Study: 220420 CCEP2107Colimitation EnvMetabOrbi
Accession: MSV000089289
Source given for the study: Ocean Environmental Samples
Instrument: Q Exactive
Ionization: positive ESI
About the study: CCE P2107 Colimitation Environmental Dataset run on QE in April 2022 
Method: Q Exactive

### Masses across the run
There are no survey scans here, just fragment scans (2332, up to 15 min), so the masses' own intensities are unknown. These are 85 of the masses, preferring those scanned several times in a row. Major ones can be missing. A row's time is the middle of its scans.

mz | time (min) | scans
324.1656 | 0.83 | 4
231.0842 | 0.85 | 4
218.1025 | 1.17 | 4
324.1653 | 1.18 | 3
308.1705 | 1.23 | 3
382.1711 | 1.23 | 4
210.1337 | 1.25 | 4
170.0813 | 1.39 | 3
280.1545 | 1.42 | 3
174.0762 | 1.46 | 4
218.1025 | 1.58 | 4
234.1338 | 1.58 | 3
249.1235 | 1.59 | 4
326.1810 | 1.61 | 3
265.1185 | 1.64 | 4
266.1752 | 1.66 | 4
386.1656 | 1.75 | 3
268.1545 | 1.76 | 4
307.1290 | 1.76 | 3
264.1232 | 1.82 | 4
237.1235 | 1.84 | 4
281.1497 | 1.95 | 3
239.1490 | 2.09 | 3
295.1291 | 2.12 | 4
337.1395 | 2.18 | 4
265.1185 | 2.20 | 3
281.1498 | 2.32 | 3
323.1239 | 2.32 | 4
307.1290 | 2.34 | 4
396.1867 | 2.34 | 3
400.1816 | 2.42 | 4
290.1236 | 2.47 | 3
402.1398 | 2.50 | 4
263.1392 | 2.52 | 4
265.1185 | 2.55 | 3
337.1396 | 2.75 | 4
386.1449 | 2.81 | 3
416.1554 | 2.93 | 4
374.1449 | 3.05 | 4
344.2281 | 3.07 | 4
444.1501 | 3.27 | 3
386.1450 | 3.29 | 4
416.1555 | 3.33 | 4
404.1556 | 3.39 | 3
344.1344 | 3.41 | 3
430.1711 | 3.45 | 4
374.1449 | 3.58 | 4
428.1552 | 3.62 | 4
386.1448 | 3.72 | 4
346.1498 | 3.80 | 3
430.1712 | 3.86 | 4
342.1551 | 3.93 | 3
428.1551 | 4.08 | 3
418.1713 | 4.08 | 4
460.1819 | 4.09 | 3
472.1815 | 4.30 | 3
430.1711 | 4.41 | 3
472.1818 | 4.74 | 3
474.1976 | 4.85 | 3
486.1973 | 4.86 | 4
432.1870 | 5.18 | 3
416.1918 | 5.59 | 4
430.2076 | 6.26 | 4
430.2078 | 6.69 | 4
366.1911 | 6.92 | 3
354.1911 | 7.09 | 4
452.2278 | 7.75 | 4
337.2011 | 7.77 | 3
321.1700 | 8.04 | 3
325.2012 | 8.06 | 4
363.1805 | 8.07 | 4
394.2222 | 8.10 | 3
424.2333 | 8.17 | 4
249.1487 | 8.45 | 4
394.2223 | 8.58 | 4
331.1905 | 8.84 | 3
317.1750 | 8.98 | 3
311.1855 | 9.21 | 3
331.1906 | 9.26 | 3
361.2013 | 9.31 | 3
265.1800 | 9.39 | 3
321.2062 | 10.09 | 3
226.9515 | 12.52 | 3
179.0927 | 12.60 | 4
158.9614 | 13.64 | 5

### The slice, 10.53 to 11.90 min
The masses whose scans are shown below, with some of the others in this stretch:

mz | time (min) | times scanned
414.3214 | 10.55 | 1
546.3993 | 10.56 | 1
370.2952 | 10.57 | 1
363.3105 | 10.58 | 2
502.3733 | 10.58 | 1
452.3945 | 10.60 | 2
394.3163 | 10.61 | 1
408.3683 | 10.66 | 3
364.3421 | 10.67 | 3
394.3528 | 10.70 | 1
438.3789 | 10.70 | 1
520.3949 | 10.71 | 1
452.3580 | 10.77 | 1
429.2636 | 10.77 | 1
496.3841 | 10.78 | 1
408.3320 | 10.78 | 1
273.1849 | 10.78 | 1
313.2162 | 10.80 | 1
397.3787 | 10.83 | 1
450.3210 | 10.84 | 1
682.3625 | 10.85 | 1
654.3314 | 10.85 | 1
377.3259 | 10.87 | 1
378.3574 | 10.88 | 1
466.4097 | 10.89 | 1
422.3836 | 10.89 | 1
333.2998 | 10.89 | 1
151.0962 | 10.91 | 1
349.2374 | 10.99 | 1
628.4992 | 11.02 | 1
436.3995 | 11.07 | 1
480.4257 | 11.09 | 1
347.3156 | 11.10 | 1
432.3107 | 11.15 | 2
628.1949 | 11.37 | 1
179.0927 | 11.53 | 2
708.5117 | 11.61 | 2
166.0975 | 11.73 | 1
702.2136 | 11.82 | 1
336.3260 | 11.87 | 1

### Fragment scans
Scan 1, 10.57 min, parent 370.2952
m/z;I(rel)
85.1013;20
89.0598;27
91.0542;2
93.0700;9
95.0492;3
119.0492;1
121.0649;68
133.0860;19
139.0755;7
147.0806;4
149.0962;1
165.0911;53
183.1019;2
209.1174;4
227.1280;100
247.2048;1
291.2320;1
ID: Likely formula C21H36O4 ([M+NH4]+, ion C21H40NO4+). Likely class: Phenol ethers.
Structure candidates for C21H36O4 [M+NH4]+, most likely first: CCCCCCC(C)(C)c1ccc(OCCOCCOCCO)cc1 (0.29); something else (0.71)
Peaks: 85.1013 C6H13+; 93.0700 C7H9+; 121.0649 C8H9O+; 139.0755 C8H11O2+; 147.0806 C10H11O+; 165.0911 C10H13O2+; 227.1280 C12H19O4+ (loss of C9H21N)

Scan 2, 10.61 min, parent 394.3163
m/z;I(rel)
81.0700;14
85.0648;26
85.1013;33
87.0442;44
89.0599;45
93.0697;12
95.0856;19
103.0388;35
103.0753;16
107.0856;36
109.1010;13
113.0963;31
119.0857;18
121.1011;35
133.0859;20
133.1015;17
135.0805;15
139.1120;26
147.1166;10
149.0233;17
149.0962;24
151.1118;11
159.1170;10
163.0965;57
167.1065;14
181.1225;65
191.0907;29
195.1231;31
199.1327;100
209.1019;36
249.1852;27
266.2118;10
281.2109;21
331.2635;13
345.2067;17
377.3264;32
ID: Likely formula C20H40O6 ([M+NH4]+, ion C20H44NO6+).
Peaks: 81.0700 C6H9+; 85.0648 C5H9O+; 85.1013 C6H13+; 87.0442 C4H7O2+; 89.0599 C4H9O2+; 93.0697 C7H9+; 95.0856 C7H11+; 103.0388 C4H7O3+; 103.0753 C5H11O2+; 107.0856 C8H11+; 109.1010 C8H13+; 113.0963 C7H13O+; 119.0857 C9H11+; 121.1011 C9H13+; 133.0859 C6H13O3+; 133.1015 C10H13+; 135.0805 C9H11O+; 139.1120 C9H15O+; 147.1166 C11H15+; 149.0962 C10H13O+; 151.1118 C10H15O+; 159.1170 C12H15+; 163.0965 C7H15O4+; 167.1065 C10H15O2+; 181.1225 C11H17O2+; 191.0907 C8H15O5+; 195.1231 C8H19O5+ (loss of C12H25NO); 199.1327 C11H19O3+; 209.1019 C8H17O6+ (loss of C12H27N); 281.2109 C17H29O3+

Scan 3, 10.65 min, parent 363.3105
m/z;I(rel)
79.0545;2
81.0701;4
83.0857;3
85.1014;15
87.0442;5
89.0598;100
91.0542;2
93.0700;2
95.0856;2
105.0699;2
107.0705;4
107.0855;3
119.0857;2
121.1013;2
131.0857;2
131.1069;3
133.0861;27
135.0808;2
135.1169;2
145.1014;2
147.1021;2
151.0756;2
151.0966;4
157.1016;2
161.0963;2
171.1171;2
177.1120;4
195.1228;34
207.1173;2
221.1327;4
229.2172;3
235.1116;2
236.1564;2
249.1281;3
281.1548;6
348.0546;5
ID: Tentatively 3,6,9,12-Tetraoxatetracosan-1-ol, CCCCCCCCCCCCOCCOCCOCCOCCO or a related isomer (C20H42O5, [M+H]+). Likely class: Organooxygen compounds.
Structure candidates for C20H42O5 [M+H]+, most likely first: 3,6,9,12-Tetraoxatetracosan-1-ol, CCCCCCCCCCCCOCCOCCOCCOCCO (0.29); 2-[2-[2-[2-(3-methylundecoxy)ethoxy]ethoxy]ethoxy]ethanol, CCCCCCCCC(C)CCOCCOCCOCCOCCO (0.03); something else (0.68)
Peaks: 85.1014 C6H13+; 87.0442 C4H7O2+; 107.0705 C4H11O3+; 151.0966 C6H15O4+; 195.1228 C8H19O5+ (loss of C12H24)

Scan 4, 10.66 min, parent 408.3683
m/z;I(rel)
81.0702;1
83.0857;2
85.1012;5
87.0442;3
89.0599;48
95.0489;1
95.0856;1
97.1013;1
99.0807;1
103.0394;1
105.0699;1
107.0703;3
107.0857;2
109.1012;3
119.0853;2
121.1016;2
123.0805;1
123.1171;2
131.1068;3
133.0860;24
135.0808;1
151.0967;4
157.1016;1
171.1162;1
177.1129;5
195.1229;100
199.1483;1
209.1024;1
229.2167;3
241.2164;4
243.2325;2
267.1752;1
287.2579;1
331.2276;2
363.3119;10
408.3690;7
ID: Tentatively 2-[2-[2-(2-tetradecoxyethoxy)ethoxy]ethoxy]ethanol, CCCCCCCCCCCCCCOCCOCCOCCOCCO or a related isomer (C22H46O5, [M+NH4]+). Likely class: Organooxygen compounds.
Peaks: 85.1012 C6H13+; 195.1229 C8H19O5+; 363.3119 C20H43O5+ (loss of C2H7N); 408.3690 precursor

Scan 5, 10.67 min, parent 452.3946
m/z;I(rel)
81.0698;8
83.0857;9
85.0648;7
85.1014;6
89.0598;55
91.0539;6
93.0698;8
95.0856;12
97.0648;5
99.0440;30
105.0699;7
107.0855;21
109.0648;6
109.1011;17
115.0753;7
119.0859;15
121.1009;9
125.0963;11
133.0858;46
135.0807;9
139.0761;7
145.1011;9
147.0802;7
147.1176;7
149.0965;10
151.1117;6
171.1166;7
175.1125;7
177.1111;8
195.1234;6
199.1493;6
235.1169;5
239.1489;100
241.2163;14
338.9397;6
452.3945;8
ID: Tentative composition C24H54NO6+.
Structure candidates for C24H50O6 [M+NH4]+, most likely first: CCCCCCCCCCCCCCOCCOCCOCCOCCOCCO (0.37); something else (0.63)
Peaks: 81.0698 C6H9+; 83.0857 C6H11+; 85.0648 C5H9O+; 85.1014 C6H13+; 91.0539 C7H7+; 93.0698 C7H9+; 95.0856 C7H11+; 97.0648 C6H9O+; 99.0440 C5H7O2+; 105.0699 C8H9+; 107.0855 C8H11+; 109.0648 C7H9O+; 109.1011 C8H13+; 115.0753 C6H11O2+; 119.0859 C9H11+; 121.1009 C9H13+; 125.0963 C8H13O+; 135.0807 C9H11O+; 139.0761 C8H11O2+; 145.1011 C11H13+; 147.0802 C10H11O+; 147.1176 C11H15+; 149.0965 C10H13O+; 151.1117 C10H15O+; 171.1166 C13H15+; 175.1125 C12H15O+; 195.1234 C8H19O5+; 199.1493 C15H19+; 239.1489 C10H23O6+; 241.2163 C15H29O2+; 452.3945 precursor

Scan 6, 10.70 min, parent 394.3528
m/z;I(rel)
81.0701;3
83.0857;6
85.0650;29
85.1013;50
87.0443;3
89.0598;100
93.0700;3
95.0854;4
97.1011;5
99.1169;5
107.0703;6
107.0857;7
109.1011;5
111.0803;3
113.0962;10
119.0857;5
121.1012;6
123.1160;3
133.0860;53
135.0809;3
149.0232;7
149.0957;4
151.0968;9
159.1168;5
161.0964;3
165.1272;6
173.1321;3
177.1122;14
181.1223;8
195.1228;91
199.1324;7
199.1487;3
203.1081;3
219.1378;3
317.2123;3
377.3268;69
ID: Likely formula C21H44O5 ([M+NH4]+, ion C21H48NO5+). Likely class: Organooxygen compounds.
Structure candidates for C21H44O5 [M+NH4]+, most likely first: 2-[2-[2-(2-tridecoxyethoxy)ethoxy]ethoxy]ethanol, CCCCCCCCCCCCCOCCOCCOCCOCCO (0.39); 2-[2-[2-[2-(11-methyldodecoxy)ethoxy]ethoxy]ethoxy]ethanol, CC(C)CCCCCCCCCCOCCOCCOCCOCCO (0.11); CCCCCCCCCC(C)CCOCCOCCOCCOCCO (in silico) (0.03); something else (0.47)
Peaks: 83.0857 C6H11+; 85.0650 C5H9O+; 85.1013 C6H13+; 97.1011 C7H13+; 99.1169 C7H15+; 107.0703 C4H11O3+; 107.0857 C8H11+; 109.1011 C8H13+; 113.0962 C7H13O+; 119.0857 C9H11+; 121.1012 C9H13+; 151.0968 C6H15O4+; 159.1168 C12H15+; 165.1272 C11H17O+; 181.1223 C11H17O2+; 195.1228 C8H19O5+ (loss of C13H29N); 199.1324 C11H19O3+; 377.3268 C21H45O5+ (loss of NH3)

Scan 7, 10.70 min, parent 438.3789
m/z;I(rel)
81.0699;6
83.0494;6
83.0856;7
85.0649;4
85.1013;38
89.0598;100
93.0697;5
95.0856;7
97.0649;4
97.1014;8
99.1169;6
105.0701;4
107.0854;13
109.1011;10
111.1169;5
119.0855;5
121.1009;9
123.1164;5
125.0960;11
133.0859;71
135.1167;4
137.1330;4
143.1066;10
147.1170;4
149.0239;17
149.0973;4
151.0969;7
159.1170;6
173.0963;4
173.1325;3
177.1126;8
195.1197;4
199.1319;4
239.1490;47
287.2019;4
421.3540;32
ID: Likely formula C23H48O6 ([M+NH4]+, ion C23H52NO6+). Likely class: Organooxygen compounds.
Peaks: 81.0699 C6H9+; 83.0494 C5H7O+; 83.0856 C6H11+; 85.1013 C6H13+; 93.0697 C7H9+; 95.0856 C7H11+; 97.0649 C6H9O+; 97.1014 C7H13+; 99.1169 C7H15+; 107.0854 C8H11+; 109.1011 C8H13+; 111.1169 C8H15+; 119.0855 C9H11+; 121.1009 C9H13+; 123.1164 C9H15+; 125.0960 C8H13O+; 137.1330 C10H17+; 143.1066 C8H15O2+; 147.1170 C11H15+; 151.0969 C6H15O4+; 159.1170 C12H15+; 239.1490 C10H23O6+ (loss of C13H29N); 421.3540 C23H49O6+ (loss of NH3)

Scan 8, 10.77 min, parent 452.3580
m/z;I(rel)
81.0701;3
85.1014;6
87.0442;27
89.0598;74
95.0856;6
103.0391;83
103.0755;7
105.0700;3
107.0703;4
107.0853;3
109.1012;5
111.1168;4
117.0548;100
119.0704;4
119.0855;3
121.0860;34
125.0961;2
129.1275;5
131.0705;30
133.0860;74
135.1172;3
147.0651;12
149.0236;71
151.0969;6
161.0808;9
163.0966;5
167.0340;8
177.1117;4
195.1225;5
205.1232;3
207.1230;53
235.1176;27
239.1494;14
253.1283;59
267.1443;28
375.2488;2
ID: Likely formula C23H46O7 ([M+NH4]+, ion C23H50NO7+). Likely class: Carboxylic acids and derivatives.
Peaks: 85.1014 C6H13+; 87.0442 C4H7O2+; 89.0598 C4H9O2+; 95.0856 C7H11+; 103.0391 C4H7O3+; 103.0755 C5H11O2+; 109.1012 C8H13+; 111.1168 C8H15+; 117.0548 C5H9O3+; 119.0704 C5H11O3+; 121.0860 C5H13O3+; 129.1275 C8H17O+; 131.0705 C6H11O3+; 133.0860 C6H13O3+; 147.0651 C6H11O4+; 151.0969 C6H15O4+; 161.0808 C7H13O4+; 163.0966 C7H15O4+; 195.1225 C8H19O5+; 207.1230 C9H19O5+; 235.1176 C10H19O6+; 239.1494 C10H23O6+; 253.1283 C10H21O7+ (loss of C13H29N); 267.1443 C11H23O7+ (loss of C12H27N)

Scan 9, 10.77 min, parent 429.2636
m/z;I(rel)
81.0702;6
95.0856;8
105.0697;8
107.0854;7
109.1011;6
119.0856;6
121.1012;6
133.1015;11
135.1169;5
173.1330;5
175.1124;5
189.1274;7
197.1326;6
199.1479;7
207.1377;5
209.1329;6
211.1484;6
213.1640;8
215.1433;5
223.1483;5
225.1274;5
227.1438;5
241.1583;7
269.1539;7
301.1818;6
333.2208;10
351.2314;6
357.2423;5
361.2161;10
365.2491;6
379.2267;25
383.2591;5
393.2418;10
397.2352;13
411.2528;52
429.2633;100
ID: Composition C26H37O5+; not identified further.
Peaks: 81.0702 C6H9+; 95.0856 C7H11+; 105.0697 C8H9+; 107.0854 C8H11+; 109.1011 C8H13+; 119.0856 C9H11+; 121.1012 C9H13+; 133.1015 C10H13+; 135.1169 C10H15+; 173.1330 C13H17+; 175.1124 C12H15O+; 189.1274 C13H17O+; 197.1326 C15H17+; 199.1479 C15H19+; 207.1377 C13H19O2+; 209.1329 C16H17+; 211.1484 C16H19+; 213.1640 C16H21+; 215.1433 C15H19O+; 223.1483 C17H19+; 225.1274 C16H17O+; 227.1438 C16H19O+; 241.1583 C17H21O+ (loss of C9H16O4); 269.1539 C18H21O2+ (loss of C8H16O3); 333.2208 C24H29O+; 351.2314 C24H31O2+ (loss of C2H6O3); 357.2423 C23H33O3+ (loss of C3H4O2); 361.2161 C25H29O2+; 379.2267 C25H31O3+; 383.2591 C25H35O3+ (loss of CH2O2); 393.2418 C26H33O3+ (loss of 2 H2O); 411.2528 C26H35O4+ (loss of H2O); 429.2633 precursor

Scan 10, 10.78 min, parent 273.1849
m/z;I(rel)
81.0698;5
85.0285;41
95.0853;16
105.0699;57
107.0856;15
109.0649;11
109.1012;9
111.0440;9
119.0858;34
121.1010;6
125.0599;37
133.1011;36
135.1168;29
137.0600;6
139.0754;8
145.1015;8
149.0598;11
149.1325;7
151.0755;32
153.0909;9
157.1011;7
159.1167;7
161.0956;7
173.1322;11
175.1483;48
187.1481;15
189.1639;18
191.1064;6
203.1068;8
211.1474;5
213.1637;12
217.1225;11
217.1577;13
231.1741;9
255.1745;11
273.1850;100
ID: Composition C18H25O2+; not identified further.
Peaks: 81.0698 C6H9+ (loss of C12H16O2); 85.0285 C4H5O2+ (loss of C14H20); 95.0853 C7H11+ (loss of C11H14O2); 105.0699 C8H9+ (loss of C10H16O2); 107.0856 C8H11+ (loss of C10H14O2); 109.0649 C7H9O+ (loss of C11H16O); 109.1012 C8H13+ (loss of C10H12O2); 111.0440 C6H7O2+ (loss of C12H18); 119.0858 C9H11+ (loss of C9H14O2); 121.1010 C9H13+ (loss of C9H12O2); 125.0599 C7H9O2+ (loss of C11H16); 133.1011 C10H13+ (loss of C8H12O2); 135.1168 C10H15+ (loss of C8H10O2); 137.0600 C8H9O2+ (loss of C10H16); 139.0754 C8H11O2+ (loss of C10H14); 145.1015 C11H13+ (loss of C7H12O2); 149.0598 C9H9O2+ (loss of C9H16); 149.1325 C11H17+ (loss of C7H8O2); 151.0755 C9H11O2+ (loss of C9H14); 153.0909 C9H13O2+ (loss of C9H12); 157.1011 C12H13+ (loss of C6H12O2); 159.1167 C12H15+ (loss of C6H10O2); 161.0956 C11H13O+ (loss of C7H12O); 173.1322 C13H17+ (loss of C5H8O2); 175.1483 C13H19+ (loss of C5H6O2); 187.1481 C14H19+ (loss of C4H6O2); 189.1639 C14H21+ (loss of C4H4O2); 191.1064 C12H15O2+ (loss of C6H10); 203.1068 C13H15O2+ (loss of C5H10); 211.1474 C16H19+ (loss of C2H6O2); 213.1637 C16H21+ (loss of C2H4O2); 217.1225 C14H17O2+ (loss of C4H8); 231.1741 C16H23O+ (loss of C2H2O); 255.1745 C18H23O+ (loss of H2O); 273.1850 precursor

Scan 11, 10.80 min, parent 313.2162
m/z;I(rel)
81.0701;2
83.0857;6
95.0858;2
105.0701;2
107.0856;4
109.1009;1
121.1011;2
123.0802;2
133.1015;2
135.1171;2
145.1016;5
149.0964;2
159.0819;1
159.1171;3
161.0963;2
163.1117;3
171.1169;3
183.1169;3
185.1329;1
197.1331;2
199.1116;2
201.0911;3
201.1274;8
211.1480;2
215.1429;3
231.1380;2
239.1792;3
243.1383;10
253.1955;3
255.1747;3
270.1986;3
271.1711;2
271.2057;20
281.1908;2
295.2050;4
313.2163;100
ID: Composition C21H29O2+; not identified further.
Peaks: 81.0701 C6H9+; 83.0857 C6H11+; 95.0858 C7H11+; 105.0701 C8H9+; 107.0856 C8H11+; 109.1009 C8H13+; 121.1011 C9H13+ (loss of C12H16O2); 123.0802 C8H11O+ (loss of C13H18O); 133.1015 C10H13+ (loss of C11H16O2); 135.1171 C10H15+ (loss of C11H14O2); 145.1016 C11H13+ (loss of C10H16O2); 149.0964 C10H13O+ (loss of C11H16O); 159.1171 C12H15+ (loss of C9H14O2); 161.0963 C11H13O+ (loss of C10H16O); 163.1117 C11H15O+ (loss of C10H14O); 171.1169 C13H15+ (loss of C8H14O2); 183.1169 C14H15+ (loss of C7H14O2); 185.1329 C14H17+ (loss of C7H12O2); 197.1331 C15H17+ (loss of C6H12O2); 199.1116 C14H15O+ (loss of C7H14O); 201.0911 C13H13O2+ (loss of C8H16); 201.1274 C14H17O+ (loss of C7H12O); 211.1480 C16H19+ (loss of C5H10O2); 215.1429 C15H19O+ (loss of C6H10O); 231.1380 C15H19O2+ (loss of C6H10); 239.1792 C18H23+ (loss of C3H6O2); 243.1383 C16H19O2+ (loss of C5H10); 253.1955 C19H25+ (loss of C2H4O2); 255.1747 C18H23O+ (loss of C3H6O); 270.1986 C19H26O+•; 271.2057 C19H27O+ (loss of C2H2O); 281.1908 C20H25O+ (loss of CH4O); 295.2050 C21H27O+ (loss of H2O); 313.2163 precursor

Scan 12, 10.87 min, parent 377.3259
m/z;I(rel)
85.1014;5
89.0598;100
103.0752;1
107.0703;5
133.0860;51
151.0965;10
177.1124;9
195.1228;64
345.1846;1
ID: Likely formula C21H44O5 ([M+H]+, ion C21H45O5+). Likely class: Organooxygen compounds.
Structure candidates for C21H44O5 [M+H]+, most likely first: 2-[2-[2-(2-tridecoxyethoxy)ethoxy]ethoxy]ethanol, CCCCCCCCCCCCCOCCOCCOCCOCCO (0.46); 2-[2-[2-[2-(11-methyldodecoxy)ethoxy]ethoxy]ethoxy]ethanol, CC(C)CCCCCCCCCCOCCOCCOCCOCCO (0.03); something else (0.51)
Peaks: 85.1014 C6H13+; 107.0703 C4H11O3+; 151.0965 C6H15O4+; 195.1228 C8H19O5+ (loss of C13H26)

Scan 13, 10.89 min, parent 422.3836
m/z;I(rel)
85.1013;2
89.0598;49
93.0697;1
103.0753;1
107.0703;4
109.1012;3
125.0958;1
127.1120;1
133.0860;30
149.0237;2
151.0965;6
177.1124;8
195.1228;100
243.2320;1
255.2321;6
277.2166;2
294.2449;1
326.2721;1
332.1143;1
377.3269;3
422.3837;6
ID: Likely formula C23H48O5 ([M+NH4]+, ion C23H52NO5+).
Structure candidates for C23H48O5 [M+NH4]+, most likely first: 2-[2-[2-(2-pentadecoxyethoxy)ethoxy]ethoxy]ethanol, CCCCCCCCCCCCCCCOCCOCCOCCOCCO (0.48); something else (0.52)
Peaks: 151.0965 C6H15O4+; 195.1228 C8H19O5+; 422.3837 precursor

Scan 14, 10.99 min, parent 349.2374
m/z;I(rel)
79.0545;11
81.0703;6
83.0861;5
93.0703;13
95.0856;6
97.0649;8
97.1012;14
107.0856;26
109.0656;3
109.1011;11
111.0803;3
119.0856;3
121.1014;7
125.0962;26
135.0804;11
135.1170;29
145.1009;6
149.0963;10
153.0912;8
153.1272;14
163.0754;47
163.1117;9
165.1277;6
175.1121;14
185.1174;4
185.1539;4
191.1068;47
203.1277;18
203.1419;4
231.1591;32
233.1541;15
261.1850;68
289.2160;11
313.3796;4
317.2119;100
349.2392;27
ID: Likely formula C21H32O4 ([M+H]+, ion C21H33O4+).
Peaks: 79.0545 C6H7+; 81.0703 C6H9+; 83.0861 C6H11+; 93.0703 C7H9+; 95.0856 C7H11+; 97.0649 C6H9O+; 97.1012 C7H13+; 107.0856 C8H11+; 109.1011 C8H13+; 121.1014 C9H13+; 125.0962 C8H13O+; 135.0804 C9H11O+; 135.1170 C10H15+; 145.1009 C11H13+; 149.0963 C10H13O+; 153.0912 C9H13O2+ (loss of C12H20O2); 153.1272 C10H17O+ (loss of C11H16O3); 163.0754 C10H11O2+ (loss of C11H22O2); 163.1117 C11H15O+ (loss of C10H18O3); 165.1277 C11H17O+ (loss of C10H16O3); 175.1121 C12H15O+ (loss of C9H18O3); 185.1174 C10H17O3+ (loss of C11H16O); 185.1539 C11H21O2+ (loss of C10H12O2); 191.1068 C12H15O2+ (loss of C9H18O2); 203.1277 C10H19O4+ (loss of C11H14); 231.1591 C12H23O4+ (loss of C9H10); 233.1541 C15H21O2+ (loss of C6H12O2); 261.1850 C17H25O2+ (loss of C4H8O2); 289.2160 C19H29O2+ (loss of C2H4O2); 317.2119 C20H29O3+ (loss of CH4O); 349.2392 precursor

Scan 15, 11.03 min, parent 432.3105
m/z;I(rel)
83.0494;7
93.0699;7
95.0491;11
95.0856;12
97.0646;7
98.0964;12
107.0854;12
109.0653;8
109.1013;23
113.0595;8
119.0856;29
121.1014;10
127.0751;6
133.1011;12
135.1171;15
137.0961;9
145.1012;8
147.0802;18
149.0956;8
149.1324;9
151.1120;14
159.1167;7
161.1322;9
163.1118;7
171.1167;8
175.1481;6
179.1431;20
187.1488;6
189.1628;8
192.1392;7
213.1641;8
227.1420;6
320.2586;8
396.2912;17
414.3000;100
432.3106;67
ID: Composition C26H42NO4+; not identified further.
Peaks: 83.0494 C5H7O+; 93.0699 C7H9+; 95.0491 C6H7O+; 95.0856 C7H11+; 97.0646 C6H9O+; 98.0964 C6H12N+; 107.0854 C8H11+; 109.0653 C7H9O+; 109.1013 C8H13+; 113.0595 C6H9O2+; 119.0856 C9H11+; 121.1014 C9H13+; 127.0751 C7H11O2+; 133.1011 C10H13+; 135.1171 C10H15+; 137.0961 C9H13O+; 145.1012 C11H13+; 147.0802 C10H11O+; 149.0956 C10H13O+; 149.1324 C11H17+; 151.1120 C10H15O+; 159.1167 C12H15+; 161.1322 C12H17+; 163.1118 C11H15O+; 171.1167 C13H15+; 175.1481 C13H19+; 179.1431 C12H19O+; 187.1488 C14H19+; 192.1392 C12H18NO+; 213.1641 C16H21+; 320.2586 C20H34NO2+ (loss of C6H8O2); 396.2912 C26H38NO2+ (loss of 2 H2O); 414.3000 C26H40NO3+ (loss of H2O); 432.3106 precursor

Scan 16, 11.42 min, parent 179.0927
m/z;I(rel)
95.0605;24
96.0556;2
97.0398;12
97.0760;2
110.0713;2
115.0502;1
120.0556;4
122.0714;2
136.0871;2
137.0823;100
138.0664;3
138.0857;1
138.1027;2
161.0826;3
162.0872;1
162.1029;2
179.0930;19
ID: Composition C8H11N4O+; not identified further.
Peaks: 95.0605 C5H7N2+ (loss of C3H4N2O); 97.0398 C4H5N2O+ (loss of C4H6N2); 120.0556 C6H6N3+ (loss of C2H5NO); 137.0823 C6H9N4+ (loss of C2H2O); 179.0930 precursor

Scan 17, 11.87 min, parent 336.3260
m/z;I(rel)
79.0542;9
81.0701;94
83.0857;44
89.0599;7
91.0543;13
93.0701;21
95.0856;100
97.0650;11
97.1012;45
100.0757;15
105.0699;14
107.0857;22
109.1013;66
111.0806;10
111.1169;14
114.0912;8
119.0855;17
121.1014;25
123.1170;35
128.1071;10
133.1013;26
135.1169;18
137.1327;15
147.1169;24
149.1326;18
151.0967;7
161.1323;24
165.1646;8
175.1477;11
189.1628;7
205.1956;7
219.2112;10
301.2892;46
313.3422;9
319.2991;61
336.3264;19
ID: Likely formula C22H41NO ([M+H]+, ion C22H42NO+).
Peaks: 79.0542 C6H7+; 81.0701 C6H9+; 83.0857 C6H11+; 91.0543 C7H7+; 93.0701 C7H9+; 95.0856 C7H11+; 97.0650 C6H9O+; 97.1012 C7H13+; 100.0757 C5H10NO+; 105.0699 C8H9+; 107.0857 C8H11+; 109.1013 C8H13+; 111.0806 C7H11O+; 111.1169 C8H15+; 114.0912 C6H12NO+; 119.0855 C9H11+; 121.1014 C9H13+; 123.1170 C9H15+; 128.1071 C7H14NO+; 133.1013 C10H13+; 135.1169 C10H15+; 137.1327 C10H17+ (loss of C12H25NO); 147.1169 C11H15+; 149.1326 C11H17+ (loss of C11H25NO); 161.1323 C12H17+; 165.1646 C12H21+ (loss of C10H21NO); 175.1477 C13H19+; 205.1956 C15H25+ (loss of C7H17NO); 219.2112 C16H27+ (loss of C6H15NO); 301.2892 C22H37+ (loss of H2O + NH3); 319.2991 C22H39O+ (loss of NH3); 336.3264 precursor

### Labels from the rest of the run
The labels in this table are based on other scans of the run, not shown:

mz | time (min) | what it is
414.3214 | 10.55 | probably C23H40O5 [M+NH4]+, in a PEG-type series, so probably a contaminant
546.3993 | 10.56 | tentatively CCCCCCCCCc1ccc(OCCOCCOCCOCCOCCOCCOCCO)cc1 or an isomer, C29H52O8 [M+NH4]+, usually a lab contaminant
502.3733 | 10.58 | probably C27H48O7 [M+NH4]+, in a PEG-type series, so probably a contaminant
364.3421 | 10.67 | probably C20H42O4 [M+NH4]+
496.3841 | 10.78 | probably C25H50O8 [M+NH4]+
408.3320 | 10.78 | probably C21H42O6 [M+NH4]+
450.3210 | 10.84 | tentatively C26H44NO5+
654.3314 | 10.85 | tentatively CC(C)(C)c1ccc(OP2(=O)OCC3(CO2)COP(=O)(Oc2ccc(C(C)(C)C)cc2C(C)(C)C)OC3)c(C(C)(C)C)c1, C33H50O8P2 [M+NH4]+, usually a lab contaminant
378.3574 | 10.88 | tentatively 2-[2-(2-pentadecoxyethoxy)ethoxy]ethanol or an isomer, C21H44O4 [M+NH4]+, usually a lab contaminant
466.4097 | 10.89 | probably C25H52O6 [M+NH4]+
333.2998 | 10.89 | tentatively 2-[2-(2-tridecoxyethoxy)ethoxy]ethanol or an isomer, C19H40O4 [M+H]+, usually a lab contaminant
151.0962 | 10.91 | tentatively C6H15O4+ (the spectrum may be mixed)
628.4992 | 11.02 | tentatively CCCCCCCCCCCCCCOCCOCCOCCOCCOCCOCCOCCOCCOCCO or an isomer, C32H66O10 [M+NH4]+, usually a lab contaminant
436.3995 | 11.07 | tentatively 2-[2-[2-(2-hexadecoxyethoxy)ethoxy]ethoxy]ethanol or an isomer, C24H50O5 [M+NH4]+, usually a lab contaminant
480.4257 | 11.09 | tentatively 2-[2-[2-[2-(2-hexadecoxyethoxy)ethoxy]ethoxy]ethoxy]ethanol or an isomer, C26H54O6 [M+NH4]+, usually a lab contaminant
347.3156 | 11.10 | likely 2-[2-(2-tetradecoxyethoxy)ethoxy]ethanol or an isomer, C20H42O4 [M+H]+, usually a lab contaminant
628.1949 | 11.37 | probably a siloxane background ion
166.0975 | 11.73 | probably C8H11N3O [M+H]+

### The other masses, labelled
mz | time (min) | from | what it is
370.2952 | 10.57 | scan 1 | probably C21H36O4 [M+NH4]+, in a PEG-type series, so probably a contaminant
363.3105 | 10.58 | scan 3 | tentatively 3,6,9,12-Tetraoxatetracosan-1-ol or an isomer, C20H42O5 [M+H]+, usually a lab contaminant
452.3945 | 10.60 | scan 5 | tentatively C24H54NO6+
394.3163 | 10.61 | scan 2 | probably C20H40O6 [M+NH4]+
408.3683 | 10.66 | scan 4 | tentatively 2-[2-[2-(2-tetradecoxyethoxy)ethoxy]ethoxy]ethanol or an isomer, C22H46O5 [M+NH4]+, usually a lab contaminant
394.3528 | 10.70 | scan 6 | probably C21H44O5 [M+NH4]+
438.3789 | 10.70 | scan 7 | probably C23H48O6 [M+NH4]+
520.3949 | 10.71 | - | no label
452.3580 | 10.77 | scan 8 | probably C23H46O7 [M+NH4]+
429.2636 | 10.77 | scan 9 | C26H37O5+
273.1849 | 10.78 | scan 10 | C18H25O2+
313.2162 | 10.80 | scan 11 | C21H29O2+
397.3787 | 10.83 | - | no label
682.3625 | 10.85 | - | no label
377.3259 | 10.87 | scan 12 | probably C21H44O5 [M+H]+
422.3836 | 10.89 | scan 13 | probably C23H48O5 [M+NH4]+
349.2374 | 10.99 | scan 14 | probably C21H32O4 [M+H]+
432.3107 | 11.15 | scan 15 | C26H42NO4+
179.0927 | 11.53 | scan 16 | C8H11N4O+
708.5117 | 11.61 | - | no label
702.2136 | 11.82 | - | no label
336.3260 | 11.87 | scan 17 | probably C22H41NO [M+H]+